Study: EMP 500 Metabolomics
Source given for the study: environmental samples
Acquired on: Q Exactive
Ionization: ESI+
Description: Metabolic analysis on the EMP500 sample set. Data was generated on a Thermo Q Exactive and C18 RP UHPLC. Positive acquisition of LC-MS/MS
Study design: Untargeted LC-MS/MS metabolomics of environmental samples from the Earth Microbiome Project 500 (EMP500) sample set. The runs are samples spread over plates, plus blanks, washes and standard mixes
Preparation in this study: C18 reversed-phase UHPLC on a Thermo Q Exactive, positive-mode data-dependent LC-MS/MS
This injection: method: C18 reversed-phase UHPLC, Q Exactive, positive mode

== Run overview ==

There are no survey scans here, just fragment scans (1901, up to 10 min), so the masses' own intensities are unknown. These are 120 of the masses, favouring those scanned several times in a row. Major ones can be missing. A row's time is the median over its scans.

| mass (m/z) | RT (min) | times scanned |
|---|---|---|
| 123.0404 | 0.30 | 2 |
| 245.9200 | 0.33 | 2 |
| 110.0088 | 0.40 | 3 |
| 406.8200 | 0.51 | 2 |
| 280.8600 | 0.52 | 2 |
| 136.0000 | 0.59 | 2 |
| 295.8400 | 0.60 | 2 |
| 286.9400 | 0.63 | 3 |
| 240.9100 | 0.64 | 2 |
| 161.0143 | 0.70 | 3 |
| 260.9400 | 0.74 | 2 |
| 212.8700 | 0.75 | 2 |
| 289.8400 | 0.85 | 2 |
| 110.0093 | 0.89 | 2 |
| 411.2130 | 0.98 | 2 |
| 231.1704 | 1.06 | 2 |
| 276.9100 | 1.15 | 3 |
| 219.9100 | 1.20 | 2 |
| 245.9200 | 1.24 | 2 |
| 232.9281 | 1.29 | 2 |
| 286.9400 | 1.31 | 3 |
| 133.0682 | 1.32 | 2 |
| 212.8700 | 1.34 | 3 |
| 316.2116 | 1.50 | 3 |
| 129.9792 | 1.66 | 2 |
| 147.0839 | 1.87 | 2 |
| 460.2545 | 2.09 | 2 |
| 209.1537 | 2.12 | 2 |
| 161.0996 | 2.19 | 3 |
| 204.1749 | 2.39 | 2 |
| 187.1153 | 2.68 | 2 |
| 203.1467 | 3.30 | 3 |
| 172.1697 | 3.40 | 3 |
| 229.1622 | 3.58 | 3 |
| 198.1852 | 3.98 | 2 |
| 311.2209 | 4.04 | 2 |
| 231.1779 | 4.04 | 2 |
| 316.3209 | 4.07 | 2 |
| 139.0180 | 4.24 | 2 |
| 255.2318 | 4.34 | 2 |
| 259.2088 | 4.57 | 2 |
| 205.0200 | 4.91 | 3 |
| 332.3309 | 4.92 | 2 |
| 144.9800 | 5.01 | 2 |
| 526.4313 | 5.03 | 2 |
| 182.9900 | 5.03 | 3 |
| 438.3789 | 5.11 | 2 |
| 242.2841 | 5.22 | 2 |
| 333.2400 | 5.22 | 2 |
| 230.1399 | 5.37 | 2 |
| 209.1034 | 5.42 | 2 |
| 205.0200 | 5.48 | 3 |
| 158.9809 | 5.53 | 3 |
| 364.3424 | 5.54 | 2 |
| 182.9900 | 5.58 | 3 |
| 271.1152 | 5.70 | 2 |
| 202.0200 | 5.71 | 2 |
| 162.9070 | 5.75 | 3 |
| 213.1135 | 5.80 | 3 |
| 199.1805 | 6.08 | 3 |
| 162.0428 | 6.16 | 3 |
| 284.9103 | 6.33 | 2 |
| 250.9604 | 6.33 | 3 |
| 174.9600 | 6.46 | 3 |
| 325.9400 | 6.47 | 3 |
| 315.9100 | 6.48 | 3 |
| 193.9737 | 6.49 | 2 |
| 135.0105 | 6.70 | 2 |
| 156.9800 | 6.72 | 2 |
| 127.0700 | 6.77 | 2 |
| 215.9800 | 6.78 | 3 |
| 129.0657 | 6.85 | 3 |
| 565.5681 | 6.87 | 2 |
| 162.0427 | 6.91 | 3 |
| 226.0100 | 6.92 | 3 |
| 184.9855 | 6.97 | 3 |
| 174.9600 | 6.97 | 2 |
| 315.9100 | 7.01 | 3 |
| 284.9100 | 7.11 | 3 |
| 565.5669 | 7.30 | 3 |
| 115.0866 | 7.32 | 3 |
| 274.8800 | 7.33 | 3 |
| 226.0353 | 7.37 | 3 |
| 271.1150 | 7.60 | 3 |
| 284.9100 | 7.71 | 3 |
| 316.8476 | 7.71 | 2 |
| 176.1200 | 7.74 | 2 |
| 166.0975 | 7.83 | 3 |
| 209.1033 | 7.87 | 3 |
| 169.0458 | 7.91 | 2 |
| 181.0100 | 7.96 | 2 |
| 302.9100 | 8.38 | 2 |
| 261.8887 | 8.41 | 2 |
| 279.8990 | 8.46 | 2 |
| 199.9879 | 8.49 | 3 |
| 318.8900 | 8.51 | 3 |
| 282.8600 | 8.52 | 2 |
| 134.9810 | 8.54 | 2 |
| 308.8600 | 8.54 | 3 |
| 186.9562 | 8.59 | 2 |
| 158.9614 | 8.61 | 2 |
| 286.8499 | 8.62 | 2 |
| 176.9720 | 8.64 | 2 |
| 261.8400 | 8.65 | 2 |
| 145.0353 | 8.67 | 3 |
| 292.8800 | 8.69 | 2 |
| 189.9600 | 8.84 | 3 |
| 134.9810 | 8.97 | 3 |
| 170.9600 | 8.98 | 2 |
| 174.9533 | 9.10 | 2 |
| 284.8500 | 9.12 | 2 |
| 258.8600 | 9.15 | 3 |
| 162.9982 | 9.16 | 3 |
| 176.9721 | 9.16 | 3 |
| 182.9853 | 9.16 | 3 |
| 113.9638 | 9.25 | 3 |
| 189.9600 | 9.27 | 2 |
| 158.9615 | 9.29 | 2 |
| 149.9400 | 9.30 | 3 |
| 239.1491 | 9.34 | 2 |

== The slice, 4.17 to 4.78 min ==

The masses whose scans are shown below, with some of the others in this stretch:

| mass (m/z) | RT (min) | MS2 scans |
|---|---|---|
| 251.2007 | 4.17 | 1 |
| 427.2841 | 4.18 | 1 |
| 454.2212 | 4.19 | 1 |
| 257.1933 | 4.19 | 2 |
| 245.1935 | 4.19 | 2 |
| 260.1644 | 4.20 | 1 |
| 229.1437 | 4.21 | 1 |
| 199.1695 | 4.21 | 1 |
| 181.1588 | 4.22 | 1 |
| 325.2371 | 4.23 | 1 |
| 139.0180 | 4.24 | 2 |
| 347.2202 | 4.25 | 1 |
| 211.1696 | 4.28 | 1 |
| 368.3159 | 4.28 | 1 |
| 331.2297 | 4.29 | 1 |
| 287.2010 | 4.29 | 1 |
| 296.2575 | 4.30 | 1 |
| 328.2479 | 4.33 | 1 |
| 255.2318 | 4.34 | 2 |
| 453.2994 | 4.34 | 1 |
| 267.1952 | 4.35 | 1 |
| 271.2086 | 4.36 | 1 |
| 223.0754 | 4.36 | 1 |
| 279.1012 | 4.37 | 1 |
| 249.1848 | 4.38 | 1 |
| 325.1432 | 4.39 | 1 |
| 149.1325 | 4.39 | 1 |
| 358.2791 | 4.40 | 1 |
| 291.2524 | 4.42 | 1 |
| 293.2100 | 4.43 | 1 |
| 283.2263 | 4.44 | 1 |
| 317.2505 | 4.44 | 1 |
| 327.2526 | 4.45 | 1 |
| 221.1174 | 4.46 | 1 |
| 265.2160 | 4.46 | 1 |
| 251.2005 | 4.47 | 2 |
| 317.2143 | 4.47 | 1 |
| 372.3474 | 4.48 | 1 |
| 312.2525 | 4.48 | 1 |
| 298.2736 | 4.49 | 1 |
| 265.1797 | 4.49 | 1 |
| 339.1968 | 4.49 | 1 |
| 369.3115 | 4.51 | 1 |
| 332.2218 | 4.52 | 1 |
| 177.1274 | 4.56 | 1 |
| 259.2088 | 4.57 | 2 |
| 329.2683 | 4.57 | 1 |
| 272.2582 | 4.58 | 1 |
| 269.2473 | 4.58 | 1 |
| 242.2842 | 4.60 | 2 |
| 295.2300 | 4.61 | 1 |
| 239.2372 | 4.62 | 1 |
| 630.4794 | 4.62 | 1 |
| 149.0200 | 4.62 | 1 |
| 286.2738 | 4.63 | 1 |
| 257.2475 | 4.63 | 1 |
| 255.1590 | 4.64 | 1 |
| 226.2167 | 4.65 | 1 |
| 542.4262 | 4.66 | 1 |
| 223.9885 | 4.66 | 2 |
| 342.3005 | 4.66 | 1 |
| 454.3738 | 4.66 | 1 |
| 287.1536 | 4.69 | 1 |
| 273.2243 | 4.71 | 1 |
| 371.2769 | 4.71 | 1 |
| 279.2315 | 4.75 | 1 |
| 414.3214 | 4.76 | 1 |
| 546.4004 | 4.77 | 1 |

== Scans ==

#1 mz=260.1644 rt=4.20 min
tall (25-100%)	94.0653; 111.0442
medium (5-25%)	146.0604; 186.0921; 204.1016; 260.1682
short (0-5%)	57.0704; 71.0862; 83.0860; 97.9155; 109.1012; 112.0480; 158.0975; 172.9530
Ion C16H22NO2+, likely [M+H]+ of C16H21NO2; structure open. Confidence 0.88. Likely class: Benzene and substituted derivatives.
Annotated peaks: 204.1016 C12H14NO2+ | 186.0921 C12H12NO+ | 158.0975 C11H12N+ | 146.0604 C9H8NO+ | 111.0442 C6H7O2+ | 94.0653 C6H8N+ | 57.0704 C4H9+

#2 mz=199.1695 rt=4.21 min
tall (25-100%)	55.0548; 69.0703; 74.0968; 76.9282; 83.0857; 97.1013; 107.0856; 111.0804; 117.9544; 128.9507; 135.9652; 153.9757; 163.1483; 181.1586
Ion C12H23O2+, likely [M+H]+ of C12H22O2; structure open. Confidence 0.93.
Annotated peaks: 181.1586 C12H21O+ | 163.1483 C12H19+ | 111.0804 C7H11O+ | 107.0856 C8H11+ | 97.1013 C7H13+ | 83.0857 C6H11+ | 69.0703 C5H9+ | 55.0548 C4H7+

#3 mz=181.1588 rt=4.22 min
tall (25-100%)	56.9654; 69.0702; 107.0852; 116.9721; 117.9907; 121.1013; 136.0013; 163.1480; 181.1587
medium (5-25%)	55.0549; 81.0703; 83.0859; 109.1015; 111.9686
Comes out with scan 2, and together they fit one molecule, C12H22O2, as [M+H]+ there and [M+H-H2O]+ here. So this ion is probably C12H21O+.

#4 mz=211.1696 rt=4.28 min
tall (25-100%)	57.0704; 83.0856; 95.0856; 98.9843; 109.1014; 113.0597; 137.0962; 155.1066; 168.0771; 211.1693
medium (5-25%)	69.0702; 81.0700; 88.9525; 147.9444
Ion C13H23O2+, likely [M+H]+ of C13H22O2; structure open. Confidence 0.98.
Annotated peaks: 211.1693 precursor | 155.1066 C9H15O2+ | 137.0962 C9H13O+ | 113.0597 C6H9O2+ | 109.1014 C8H13+ | 95.0856 C7H11+ | 83.0856 C6H11+ | 81.0700 C6H9+ | 69.0702 C5H9+ | 57.0704 C4H9+

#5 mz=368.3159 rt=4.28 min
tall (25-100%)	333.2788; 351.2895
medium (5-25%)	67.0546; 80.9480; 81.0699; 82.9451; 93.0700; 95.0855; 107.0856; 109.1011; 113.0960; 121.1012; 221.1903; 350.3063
Ion C22H42NO3+, likely [M+NH4]+ of C22H38O3; structure open. Confidence 0.95.
Annotated peaks: 351.2895 C22H39O3+ | 350.3063 C22H40NO2+ | 333.2788 C22H37O2+ | 221.1903 C15H25O+ | 121.1012 C9H13+ | 113.0960 C7H13O+ | 109.1011 C8H13+ | 107.0856 C8H11+ | 95.0855 C7H11+ | 93.0700 C7H9+ | 81.0699 C6H9+ | 67.0546 C5H7+

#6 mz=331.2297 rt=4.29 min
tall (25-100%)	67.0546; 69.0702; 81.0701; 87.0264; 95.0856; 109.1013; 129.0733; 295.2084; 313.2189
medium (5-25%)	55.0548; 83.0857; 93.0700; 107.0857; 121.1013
C18H35O3S+ fits the precursor's mass; [M+H]+ of C18H34O3S. Structure not assigned.
Annotated peaks: 313.2189 C18H33O2S+ | 295.2084 C18H31OS+ | 129.0733 C7H13S+ | 121.1013 C9H13+ | 109.1013 C8H13+ | 107.0857 C8H11+ | 95.0856 C7H11+ | 93.0700 C7H9+ | 87.0264 C4H7S+ | 83.0857 C6H11+ | 81.0701 C6H9+ | 69.0702 C5H9+ | 67.0546 C5H7+ | 55.0548 C4H7+

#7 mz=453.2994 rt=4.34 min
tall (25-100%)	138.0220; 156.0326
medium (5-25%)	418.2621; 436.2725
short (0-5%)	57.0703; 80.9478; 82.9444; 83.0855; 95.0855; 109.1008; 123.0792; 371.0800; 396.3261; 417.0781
Ranked ion formulas (unconfirmed): C21H45N2O6S+ 0.21; C23H42N4O3P+ 0.13. Mass differences fit NH3 to 436.2725.

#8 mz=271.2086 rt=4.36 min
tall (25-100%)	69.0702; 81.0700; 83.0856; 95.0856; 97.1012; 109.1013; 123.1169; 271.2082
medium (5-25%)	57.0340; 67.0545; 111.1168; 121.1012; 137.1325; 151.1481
Ion C16H31OS+, likely [M+H]+ of C16H30OS; structure open. This scan alone may not settle the call. Confidence 0.82.
Annotated peaks: 271.2082 precursor | 151.1481 C11H19+ | 137.1325 C10H17+ | 123.1169 C9H15+ | 121.1012 C9H13+ | 111.1168 C8H15+ | 109.1013 C8H13+ | 97.1012 C7H13+ | 95.0856 C7H11+ | 83.0856 C6H11+ | 81.0700 C6H9+ | 69.0702 C5H9+ | 67.0545 C5H7+ | 57.0340 C3H5O+

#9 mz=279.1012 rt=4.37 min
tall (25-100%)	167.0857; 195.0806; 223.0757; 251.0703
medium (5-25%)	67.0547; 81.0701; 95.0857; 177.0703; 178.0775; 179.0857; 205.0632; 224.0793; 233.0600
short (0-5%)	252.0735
Ion C18H15O3+, likely [M+H]+ of C18H14O3; structure open. Confidence 0.95.
Candidates for C18H14O3 [M+H]+, with the chance of each: 2-ethoxy-3-phenylnaphthalene-1,4-dione, CCOC1=C(c2ccccc2)C(=O)c2ccccc2C1=O (0.34) | 2-ethoxy-6-phenylnaphthalene-1,4-dione, CCOC1=CC(=O)c2cc(-c3ccccc3)ccc2C1=O (0.12) | 2-(4-ethoxyphenyl)naphthalene-1,4-dione, CCOc1ccc(C2=CC(=O)c3ccccc3C2=O)cc1 (0.05) | 2-ethoxy-5-phenylnaphthalene-1,4-dione, CCOC1=CC(=O)c2c(cccc2-c2ccccc2)C1=O (0.03) | not listed (0.46)
Annotated peaks: 251.0703 C16H11O3+ | 233.0600 C16H9O2+ | 223.0757 C15H11O2+ | 195.0806 C14H11O+ | 179.0857 C14H11+ | 177.0703 C14H9+ | 167.0857 C13H11+ | 81.0701 C6H9+ | 67.0547 C5H7+

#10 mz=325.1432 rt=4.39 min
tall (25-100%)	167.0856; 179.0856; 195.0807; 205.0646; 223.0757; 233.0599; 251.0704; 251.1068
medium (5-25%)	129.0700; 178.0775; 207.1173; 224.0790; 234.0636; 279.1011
Ion C20H21O4+, likely [M+H]+ of C20H20O4; structure open. Confidence 0.98.
Candidates for C20H20O4 [M+H]+, with the chance of each: diethyl (E)-2,3-diphenylbut-2-enedioate, CCOC(=O)C(=C(C(=O)OCC)c1ccccc1)c1ccccc1 (0.34) | not listed (0.66)
Annotated peaks: 279.1011 C18H15O3+ | 251.1068 C17H15O2+ | 251.0704 C16H11O3+ | 223.0757 C15H11O2+ | 207.1173 C16H15+ | 205.0646 C15H9O+ | 195.0807 C14H11O+ | 179.0856 C14H11+ | 167.0856 C13H11+ | 129.0700 C10H9+

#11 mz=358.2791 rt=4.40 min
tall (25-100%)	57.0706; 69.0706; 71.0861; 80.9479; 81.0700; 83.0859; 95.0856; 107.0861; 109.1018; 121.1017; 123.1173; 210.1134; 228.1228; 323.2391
Low-mass fragments fit 123.1173 C9H15+, 121.1017 C9H13+, 109.1018 C8H13+, 107.0861 C8H11+, 95.0856 C7H11+, 83.0859 C6H11+, 81.0700 C6H9+, 71.0861 C5H11+, 69.0706 C5H9+, 57.0706 C4H9+.

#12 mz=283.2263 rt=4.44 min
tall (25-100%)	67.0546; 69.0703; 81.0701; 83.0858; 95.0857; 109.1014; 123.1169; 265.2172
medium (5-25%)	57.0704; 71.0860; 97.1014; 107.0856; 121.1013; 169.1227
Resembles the [M+H]+ spectrum of FA 16:1 (m/z 255.2319); the precursor differs by +CO. Ion C17H31O3+, neutral C17H30O3. The formula is firmer than the structure.
Annotated peaks: 265.2172 C17H29O2+ | 169.1227 C10H17O2+ | 123.1169 C9H15+ | 121.1013 C9H13+ | 109.1014 C8H13+ | 107.0856 C8H11+ | 97.1014 C7H13+ | 95.0857 C7H11+ | 83.0858 C6H11+ | 81.0701 C6H9+ | 71.0860 C5H11+ | 69.0703 C5H9+ | 67.0546 C5H7+ | 57.0704 C4H9+

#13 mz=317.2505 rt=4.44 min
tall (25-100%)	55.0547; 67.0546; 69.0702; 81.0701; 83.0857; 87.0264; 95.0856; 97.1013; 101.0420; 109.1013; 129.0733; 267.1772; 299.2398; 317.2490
C18H37O2S+ fits the precursor's mass; [M+H]+ of C18H36O2S. Structure not assigned.
Annotated peaks: 317.2490 precursor | 299.2398 C18H35OS+ | 129.0733 C7H13S+ | 109.1013 C8H13+ | 101.0420 C5H9S+ | 97.1013 C7H13+ | 95.0856 C7H11+ | 87.0264 C4H7S+ | 83.0857 C6H11+ | 81.0701 C6H9+ | 69.0702 C5H9+ | 67.0546 C5H7+ | 55.0547 C4H7+

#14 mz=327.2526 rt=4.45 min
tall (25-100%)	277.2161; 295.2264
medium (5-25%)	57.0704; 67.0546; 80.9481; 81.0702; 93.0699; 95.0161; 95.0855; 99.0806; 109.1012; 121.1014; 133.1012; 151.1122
Ion C19H35O4+, likely [M+H]+ of C19H34O4; structure open. Confidence 0.96. Likely class: Fatty Acyls.
Candidates for C19H34O4 [M+H]+, with the chance of each: methyl 9,12-dioxooctadecanoate, CCCCCCC(=O)CCC(=O)CCCCCCCC(=O)OC (0.22) | methyl 8,11-dioxooctadecanoate, CCCCCCCC(=O)CCC(=O)CCCCCCC(=O)OC (0.03) | not listed (0.75)
Annotated peaks: 295.2264 C18H31O3+ | 277.2161 C18H29O2+ | 151.1122 C10H15O+ | 133.1012 C10H13+ | 121.1014 C9H13+ | 109.1012 C8H13+ | 99.0806 C6H11O+ | 95.0855 C7H11+ | 93.0699 C7H9+ | 81.0702 C6H9+ | 67.0546 C5H7+ | 57.0704 C4H9+

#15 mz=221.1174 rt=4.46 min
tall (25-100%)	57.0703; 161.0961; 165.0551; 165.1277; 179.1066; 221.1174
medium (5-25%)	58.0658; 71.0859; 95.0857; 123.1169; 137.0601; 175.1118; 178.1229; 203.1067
Composition C13H17O3+; not identified further. Confidence 1.00.
Annotated peaks: 221.1174 precursor | 203.1067 C13H15O2+ | 179.1066 C11H15O2+ | 175.1118 C12H15O+ | 165.1277 C11H17O+ | 165.0551 C9H9O3+ | 161.0961 C11H13O+ | 137.0601 C8H9O2+ | 123.1169 C9H15+ | 95.0857 C7H11+ | 71.0859 C5H11+ | 57.0703 C4H9+

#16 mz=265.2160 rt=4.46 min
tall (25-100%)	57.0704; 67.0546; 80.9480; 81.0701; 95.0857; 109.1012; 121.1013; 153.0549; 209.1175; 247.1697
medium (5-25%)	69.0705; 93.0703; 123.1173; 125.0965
Appears at about the same time as scan 12, and the two masses fit one molecule, C17H30O3, as [M+H]+ there and [M+H-H2O]+ here. The ion is then C17H29O2+.
Annotated peaks: 125.0965 C8H13O+ | 123.1173 C9H15+ | 121.1013 C9H13+ | 109.1012 C8H13+ | 95.0857 C7H11+ | 93.0703 C7H9+ | 81.0701 C6H9+ | 69.0705 C5H9+ | 67.0546 C5H7+ | 57.0704 C4H9+

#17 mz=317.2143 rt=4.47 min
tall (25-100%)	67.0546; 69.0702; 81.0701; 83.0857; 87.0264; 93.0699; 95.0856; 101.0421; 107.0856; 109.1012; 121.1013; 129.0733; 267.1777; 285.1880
The ion is best explained as C17H33O3S+.
Annotated peaks: 285.1880 C16H29O2S+ | 267.1777 C16H27OS+ | 129.0733 C7H13S+ | 121.1013 C9H13+ | 109.1012 C8H13+ | 107.0856 C8H11+ | 101.0421 C5H9S+ | 95.0856 C7H11+ | 93.0699 C7H9+ | 87.0264 C4H7S+ | 83.0857 C6H11+ | 81.0701 C6H9+ | 69.0702 C5H9+ | 67.0546 C5H7+

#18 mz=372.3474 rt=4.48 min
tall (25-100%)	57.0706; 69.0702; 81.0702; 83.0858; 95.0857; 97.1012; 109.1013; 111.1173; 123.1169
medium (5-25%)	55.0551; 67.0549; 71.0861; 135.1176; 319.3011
Composition C22H46NO3+; not identified further. Confidence 0.99.
Annotated peaks: 319.3011 C22H39O+ | 135.1176 C10H15+ | 123.1169 C9H15+ | 111.1173 C8H15+ | 109.1013 C8H13+ | 97.1012 C7H13+ | 95.0857 C7H11+ | 83.0858 C6H11+ | 81.0702 C6H9+ | 71.0861 C5H11+ | 69.0702 C5H9+ | 67.0549 C5H7+ | 57.0706 C4H9+ | 55.0551 C4H7+

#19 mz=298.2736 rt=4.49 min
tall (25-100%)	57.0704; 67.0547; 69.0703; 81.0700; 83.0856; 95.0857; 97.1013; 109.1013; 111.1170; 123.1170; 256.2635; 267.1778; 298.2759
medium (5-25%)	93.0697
Composition C18H36NO2+; not identified further. Confidence 1.00.
Annotated peaks: 298.2759 precursor | 256.2635 C16H34NO+ | 123.1170 C9H15+ | 111.1170 C8H15+ | 109.1013 C8H13+ | 97.1013 C7H13+ | 95.0857 C7H11+ | 93.0697 C7H9+ | 83.0856 C6H11+ | 81.0700 C6H9+ | 69.0703 C5H9+ | 67.0547 C5H7+ | 57.0704 C4H9+

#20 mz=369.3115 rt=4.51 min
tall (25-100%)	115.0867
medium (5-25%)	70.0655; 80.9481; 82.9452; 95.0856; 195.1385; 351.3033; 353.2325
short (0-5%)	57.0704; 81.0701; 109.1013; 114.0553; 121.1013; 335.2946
[M+H-H2O]+ of C21H42N2O4; a weak lead is 3-hydroxyhexadecanoyl ornithine, CCCCCCCCCCCCCC(O)CC(=O)NC(CCCN)C(=O)O or something close to it. Confidence 0.62. Likely class: Carboxylic acids and derivatives.
Candidates, with the chance of each: 3-hydroxyhexadecanoyl ornithine, CCCCCCCCCCCCCC(O)CC(=O)NC(CCCN)C(=O)O as [M+H-H2O]+ (0.06) | 3-hydroxy-N-[(3R)-2-oxopiperidin-3-yl]hexadecanamide, CCCCCCCCCCCCCC(O)CC(=O)NC1CCCNC1=O as [M+H]+ (0.05) | not listed (0.89)
Annotated peaks: 195.1385 C12H19O2+ | 115.0867 C5H11N2O+ | 109.1013 C8H13+ | 95.0856 C7H11+ | 70.0655 C4H8N+

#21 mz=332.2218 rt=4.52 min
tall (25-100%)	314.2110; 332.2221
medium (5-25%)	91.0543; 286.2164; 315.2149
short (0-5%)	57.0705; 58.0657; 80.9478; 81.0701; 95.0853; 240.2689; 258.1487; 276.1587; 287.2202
Best ion formula, uncertain: C20H30NO3+. Confidence 0.83.
Annotated peaks: 332.2221 precursor | 314.2110 C20H28NO2+ | 286.2164 C19H28NO+ | 258.1487 C16H20NO2+ | 91.0543 C7H7+ | 58.0657 C3H8N+

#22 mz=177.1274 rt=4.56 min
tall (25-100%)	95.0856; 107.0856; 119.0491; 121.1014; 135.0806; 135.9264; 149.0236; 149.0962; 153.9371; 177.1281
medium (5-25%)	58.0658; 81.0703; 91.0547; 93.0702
Ion C12H17O+, likely [M+H]+ of C12H16O; structure open. Confidence 0.79.
Annotated peaks: 177.1281 precursor | 149.0962 C10H13O+ | 135.0806 C9H11O+ | 121.1014 C9H13+ | 119.0491 C8H7O+ | 107.0856 C8H11+ | 95.0856 C7H11+ | 93.0702 C7H9+ | 91.0547 C7H7+ | 81.0703 C6H9+

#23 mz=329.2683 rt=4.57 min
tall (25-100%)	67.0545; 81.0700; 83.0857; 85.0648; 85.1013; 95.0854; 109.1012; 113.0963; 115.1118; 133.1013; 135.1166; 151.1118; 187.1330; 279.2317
Ion C19H37O4+, likely [M+H]+ of C19H36O4; structure open. Confidence 0.82. Likely class: Fatty Acyls.
Annotated peaks: 279.2317 C18H31O2+ | 187.1330 C10H19O3+ | 151.1118 C10H15O+ | 135.1166 C10H15+ | 133.1013 C10H13+ | 115.1118 C7H15O+ | 113.0963 C7H13O+ | 109.1012 C8H13+ | 95.0854 C7H11+ | 85.1013 C6H13+ | 85.0648 C5H9O+ | 83.0857 C6H11+ | 81.0700 C6H9+ | 67.0545 C5H7+

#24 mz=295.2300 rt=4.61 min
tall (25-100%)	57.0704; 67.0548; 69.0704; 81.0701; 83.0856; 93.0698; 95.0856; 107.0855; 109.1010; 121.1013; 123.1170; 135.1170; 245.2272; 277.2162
Low-mass fragments fit 95.0856 C7H11+, 93.0698 C7H9+, 83.0856 C6H11+, 81.0701 C6H9+, 69.0704 C5H9+, 67.0548 C5H7+, 57.0704 C4H9+.

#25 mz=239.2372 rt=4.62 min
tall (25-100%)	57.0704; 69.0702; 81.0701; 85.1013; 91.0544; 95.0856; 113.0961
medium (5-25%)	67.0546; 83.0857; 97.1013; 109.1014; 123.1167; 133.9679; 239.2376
Composition C16H31O+; not identified further. Confidence 1.00. Likely class: Fatty Acyls.
Annotated peaks: 239.2376 precursor | 123.1167 C9H15+ | 113.0961 C7H13O+ | 109.1014 C8H13+ | 97.1013 C7H13+ | 95.0856 C7H11+ | 85.1013 C6H13+ | 83.0857 C6H11+ | 81.0701 C6H9+ | 69.0702 C5H9+ | 67.0546 C5H7+ | 57.0704 C4H9+

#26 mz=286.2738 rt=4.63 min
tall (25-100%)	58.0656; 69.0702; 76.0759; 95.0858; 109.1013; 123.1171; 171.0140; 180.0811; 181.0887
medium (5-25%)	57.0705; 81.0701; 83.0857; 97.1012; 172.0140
Composition C17H36NO2+; not identified further. Confidence 0.95.
Annotated peaks: 123.1171 C9H15+ | 109.1013 C8H13+ | 97.1012 C7H13+ | 95.0858 C7H11+ | 83.0857 C6H11+ | 81.0701 C6H9+ | 69.0702 C5H9+ | 57.0705 C4H9+

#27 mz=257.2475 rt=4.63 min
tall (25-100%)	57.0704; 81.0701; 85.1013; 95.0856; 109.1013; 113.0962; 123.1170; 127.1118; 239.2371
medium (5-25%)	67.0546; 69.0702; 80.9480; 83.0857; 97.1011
Ion C16H33O2+, likely [M+H]+ of C16H32O2; structure open. Confidence 0.84.
Annotated peaks: 239.2371 C16H31O+ | 127.1118 C8H15O+ | 123.1170 C9H15+ | 113.0962 C7H13O+ | 109.1013 C8H13+ | 97.1011 C7H13+ | 95.0856 C7H11+ | 85.1013 C6H13+ | 83.0857 C6H11+ | 81.0701 C6H9+ | 69.0702 C5H9+ | 67.0546 C5H7+ | 57.0704 C4H9+

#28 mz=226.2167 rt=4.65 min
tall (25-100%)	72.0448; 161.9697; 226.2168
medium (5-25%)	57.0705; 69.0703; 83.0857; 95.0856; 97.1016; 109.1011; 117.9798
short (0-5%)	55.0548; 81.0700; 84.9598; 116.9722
Ion C14H28NO+, likely [M+H]+ of C14H27NO; structure open. Confidence 0.79.
Annotated peaks: 226.2168 precursor | 109.1011 C8H13+ | 97.1016 C7H13+ | 95.0856 C7H11+ | 83.0857 C6H11+ | 81.0700 C6H9+ | 72.0448 C3H6NO+ | 69.0703 C5H9+ | 57.0705 C4H9+ | 55.0548 C4H7+

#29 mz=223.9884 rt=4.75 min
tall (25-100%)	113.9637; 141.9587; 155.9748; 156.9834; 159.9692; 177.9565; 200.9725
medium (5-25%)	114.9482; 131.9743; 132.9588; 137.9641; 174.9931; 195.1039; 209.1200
Likely inorganic or metal-containing ion. Confidence 0.80.

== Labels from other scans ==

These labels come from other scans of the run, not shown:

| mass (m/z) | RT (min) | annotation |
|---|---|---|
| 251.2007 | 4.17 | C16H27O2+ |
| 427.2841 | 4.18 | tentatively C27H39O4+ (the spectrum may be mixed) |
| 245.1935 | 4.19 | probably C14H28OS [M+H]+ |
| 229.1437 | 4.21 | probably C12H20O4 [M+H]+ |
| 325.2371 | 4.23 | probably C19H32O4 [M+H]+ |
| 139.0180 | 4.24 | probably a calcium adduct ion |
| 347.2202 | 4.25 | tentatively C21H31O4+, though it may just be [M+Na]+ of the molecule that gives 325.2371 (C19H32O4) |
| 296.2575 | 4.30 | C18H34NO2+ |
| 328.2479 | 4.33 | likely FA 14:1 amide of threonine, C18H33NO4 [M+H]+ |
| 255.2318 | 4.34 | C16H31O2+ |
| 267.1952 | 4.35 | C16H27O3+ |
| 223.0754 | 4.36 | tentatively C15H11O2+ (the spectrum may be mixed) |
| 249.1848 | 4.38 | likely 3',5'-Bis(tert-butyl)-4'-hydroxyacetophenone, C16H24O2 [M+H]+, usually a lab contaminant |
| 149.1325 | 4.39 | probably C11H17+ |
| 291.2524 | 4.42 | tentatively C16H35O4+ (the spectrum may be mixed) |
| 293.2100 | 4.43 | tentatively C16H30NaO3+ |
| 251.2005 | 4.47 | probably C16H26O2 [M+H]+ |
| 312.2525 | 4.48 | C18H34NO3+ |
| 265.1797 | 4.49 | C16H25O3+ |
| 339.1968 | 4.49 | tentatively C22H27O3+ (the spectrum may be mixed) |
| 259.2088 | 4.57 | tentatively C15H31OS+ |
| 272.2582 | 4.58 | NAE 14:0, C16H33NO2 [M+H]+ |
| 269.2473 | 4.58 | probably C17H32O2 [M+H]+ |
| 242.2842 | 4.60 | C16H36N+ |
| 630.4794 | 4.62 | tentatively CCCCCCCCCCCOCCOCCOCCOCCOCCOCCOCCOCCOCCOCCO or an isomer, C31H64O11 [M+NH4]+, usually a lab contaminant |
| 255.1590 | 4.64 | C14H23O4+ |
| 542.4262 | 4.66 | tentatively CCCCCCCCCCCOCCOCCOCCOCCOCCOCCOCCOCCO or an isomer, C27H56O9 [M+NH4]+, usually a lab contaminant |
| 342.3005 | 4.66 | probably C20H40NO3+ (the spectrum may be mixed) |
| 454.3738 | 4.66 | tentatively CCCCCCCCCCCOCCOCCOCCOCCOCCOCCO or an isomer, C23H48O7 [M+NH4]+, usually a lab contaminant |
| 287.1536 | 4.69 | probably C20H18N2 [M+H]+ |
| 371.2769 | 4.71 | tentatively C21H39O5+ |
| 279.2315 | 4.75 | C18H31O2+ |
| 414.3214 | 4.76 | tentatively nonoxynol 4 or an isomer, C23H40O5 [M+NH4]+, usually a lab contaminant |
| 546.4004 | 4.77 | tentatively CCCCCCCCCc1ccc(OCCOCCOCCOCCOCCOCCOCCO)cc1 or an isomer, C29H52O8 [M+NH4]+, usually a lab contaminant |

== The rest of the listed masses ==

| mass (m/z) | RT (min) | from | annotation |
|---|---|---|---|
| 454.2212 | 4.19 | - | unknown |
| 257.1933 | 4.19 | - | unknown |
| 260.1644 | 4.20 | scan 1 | probably C16H21NO2 [M+H]+ |
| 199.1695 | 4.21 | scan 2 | probably C12H22O2 [M+H]+ |
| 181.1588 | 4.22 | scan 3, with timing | probably [M+H-H2O]+ of the molecule that gives 199.1695 (C12H22O2) |
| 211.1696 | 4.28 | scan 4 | probably C13H22O2 [M+H]+ |
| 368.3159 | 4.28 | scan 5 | probably C22H38O3 [M+NH4]+ |
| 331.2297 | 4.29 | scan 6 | probably C18H34O3S [M+H]+ |
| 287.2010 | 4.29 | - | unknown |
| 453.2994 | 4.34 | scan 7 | unknown |
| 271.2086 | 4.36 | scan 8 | probably C16H30OS [M+H]+ |
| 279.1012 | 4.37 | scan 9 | probably C18H14O3 [M+H]+ |
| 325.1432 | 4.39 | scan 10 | probably C20H20O4 [M+H]+ |
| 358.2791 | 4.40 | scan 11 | unknown |
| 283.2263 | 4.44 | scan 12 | probably C17H30O3 [M+H]+ |
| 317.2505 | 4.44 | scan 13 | probably C18H36O2S [M+H]+ |
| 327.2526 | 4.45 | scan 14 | probably C19H34O4 [M+H]+ |
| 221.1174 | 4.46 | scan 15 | C13H17O3+ |
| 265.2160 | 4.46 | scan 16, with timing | probably [M+H-H2O]+ of the molecule that gives 283.2263 (C17H30O3) |
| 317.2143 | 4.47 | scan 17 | C17H33O3S+ |
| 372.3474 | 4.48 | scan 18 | C22H46NO3+ |
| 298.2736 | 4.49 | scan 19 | C18H36NO2+ |
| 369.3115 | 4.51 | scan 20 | tentatively 3-hydroxyhexadecanoyl ornithine or an isomer, C21H42N2O4 [M+H-H2O]+ |
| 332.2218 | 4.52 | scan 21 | tentatively C20H30NO3+ |
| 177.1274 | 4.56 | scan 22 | probably C12H16O [M+H]+ |
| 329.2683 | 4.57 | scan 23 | probably C19H36O4 [M+H]+ |
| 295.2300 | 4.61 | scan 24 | unknown |
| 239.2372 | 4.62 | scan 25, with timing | probably [M+H-H2O]+ of the molecule that gives 257.2475 (C16H32O2) |
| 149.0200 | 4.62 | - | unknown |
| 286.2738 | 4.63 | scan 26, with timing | probably [M+NH4]+ of the molecule that gives 269.2473 (C17H32O2) |
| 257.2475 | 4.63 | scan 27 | probably C16H32O2 [M+H]+ |
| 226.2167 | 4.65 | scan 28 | probably C14H27NO [M+H]+ |
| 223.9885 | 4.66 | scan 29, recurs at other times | probably an inorganic or metal-containing ion (perhaps background, or a peak's tail) |
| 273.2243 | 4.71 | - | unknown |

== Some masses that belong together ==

- At 4.21 min, 2 masses probably come from one molecule, C12H22O2: 199.1695 [M+H]+ and 181.1588 [M+H-H2O]+.
- At 4.44 min, 2 masses probably come from one molecule, C17H30O3: 283.2263 [M+H]+ and 265.2160 [M+H-H2O]+.
- At 4.58 min, 2 masses probably come from one molecule, C17H32O2: 269.2473 [M+H]+ and 286.2738 [M+NH4]+.
- At 4.63 min, 2 masses probably come from one molecule, C16H32O2: 257.2475 [M+H]+ and 239.2372 [M+H-H2O]+.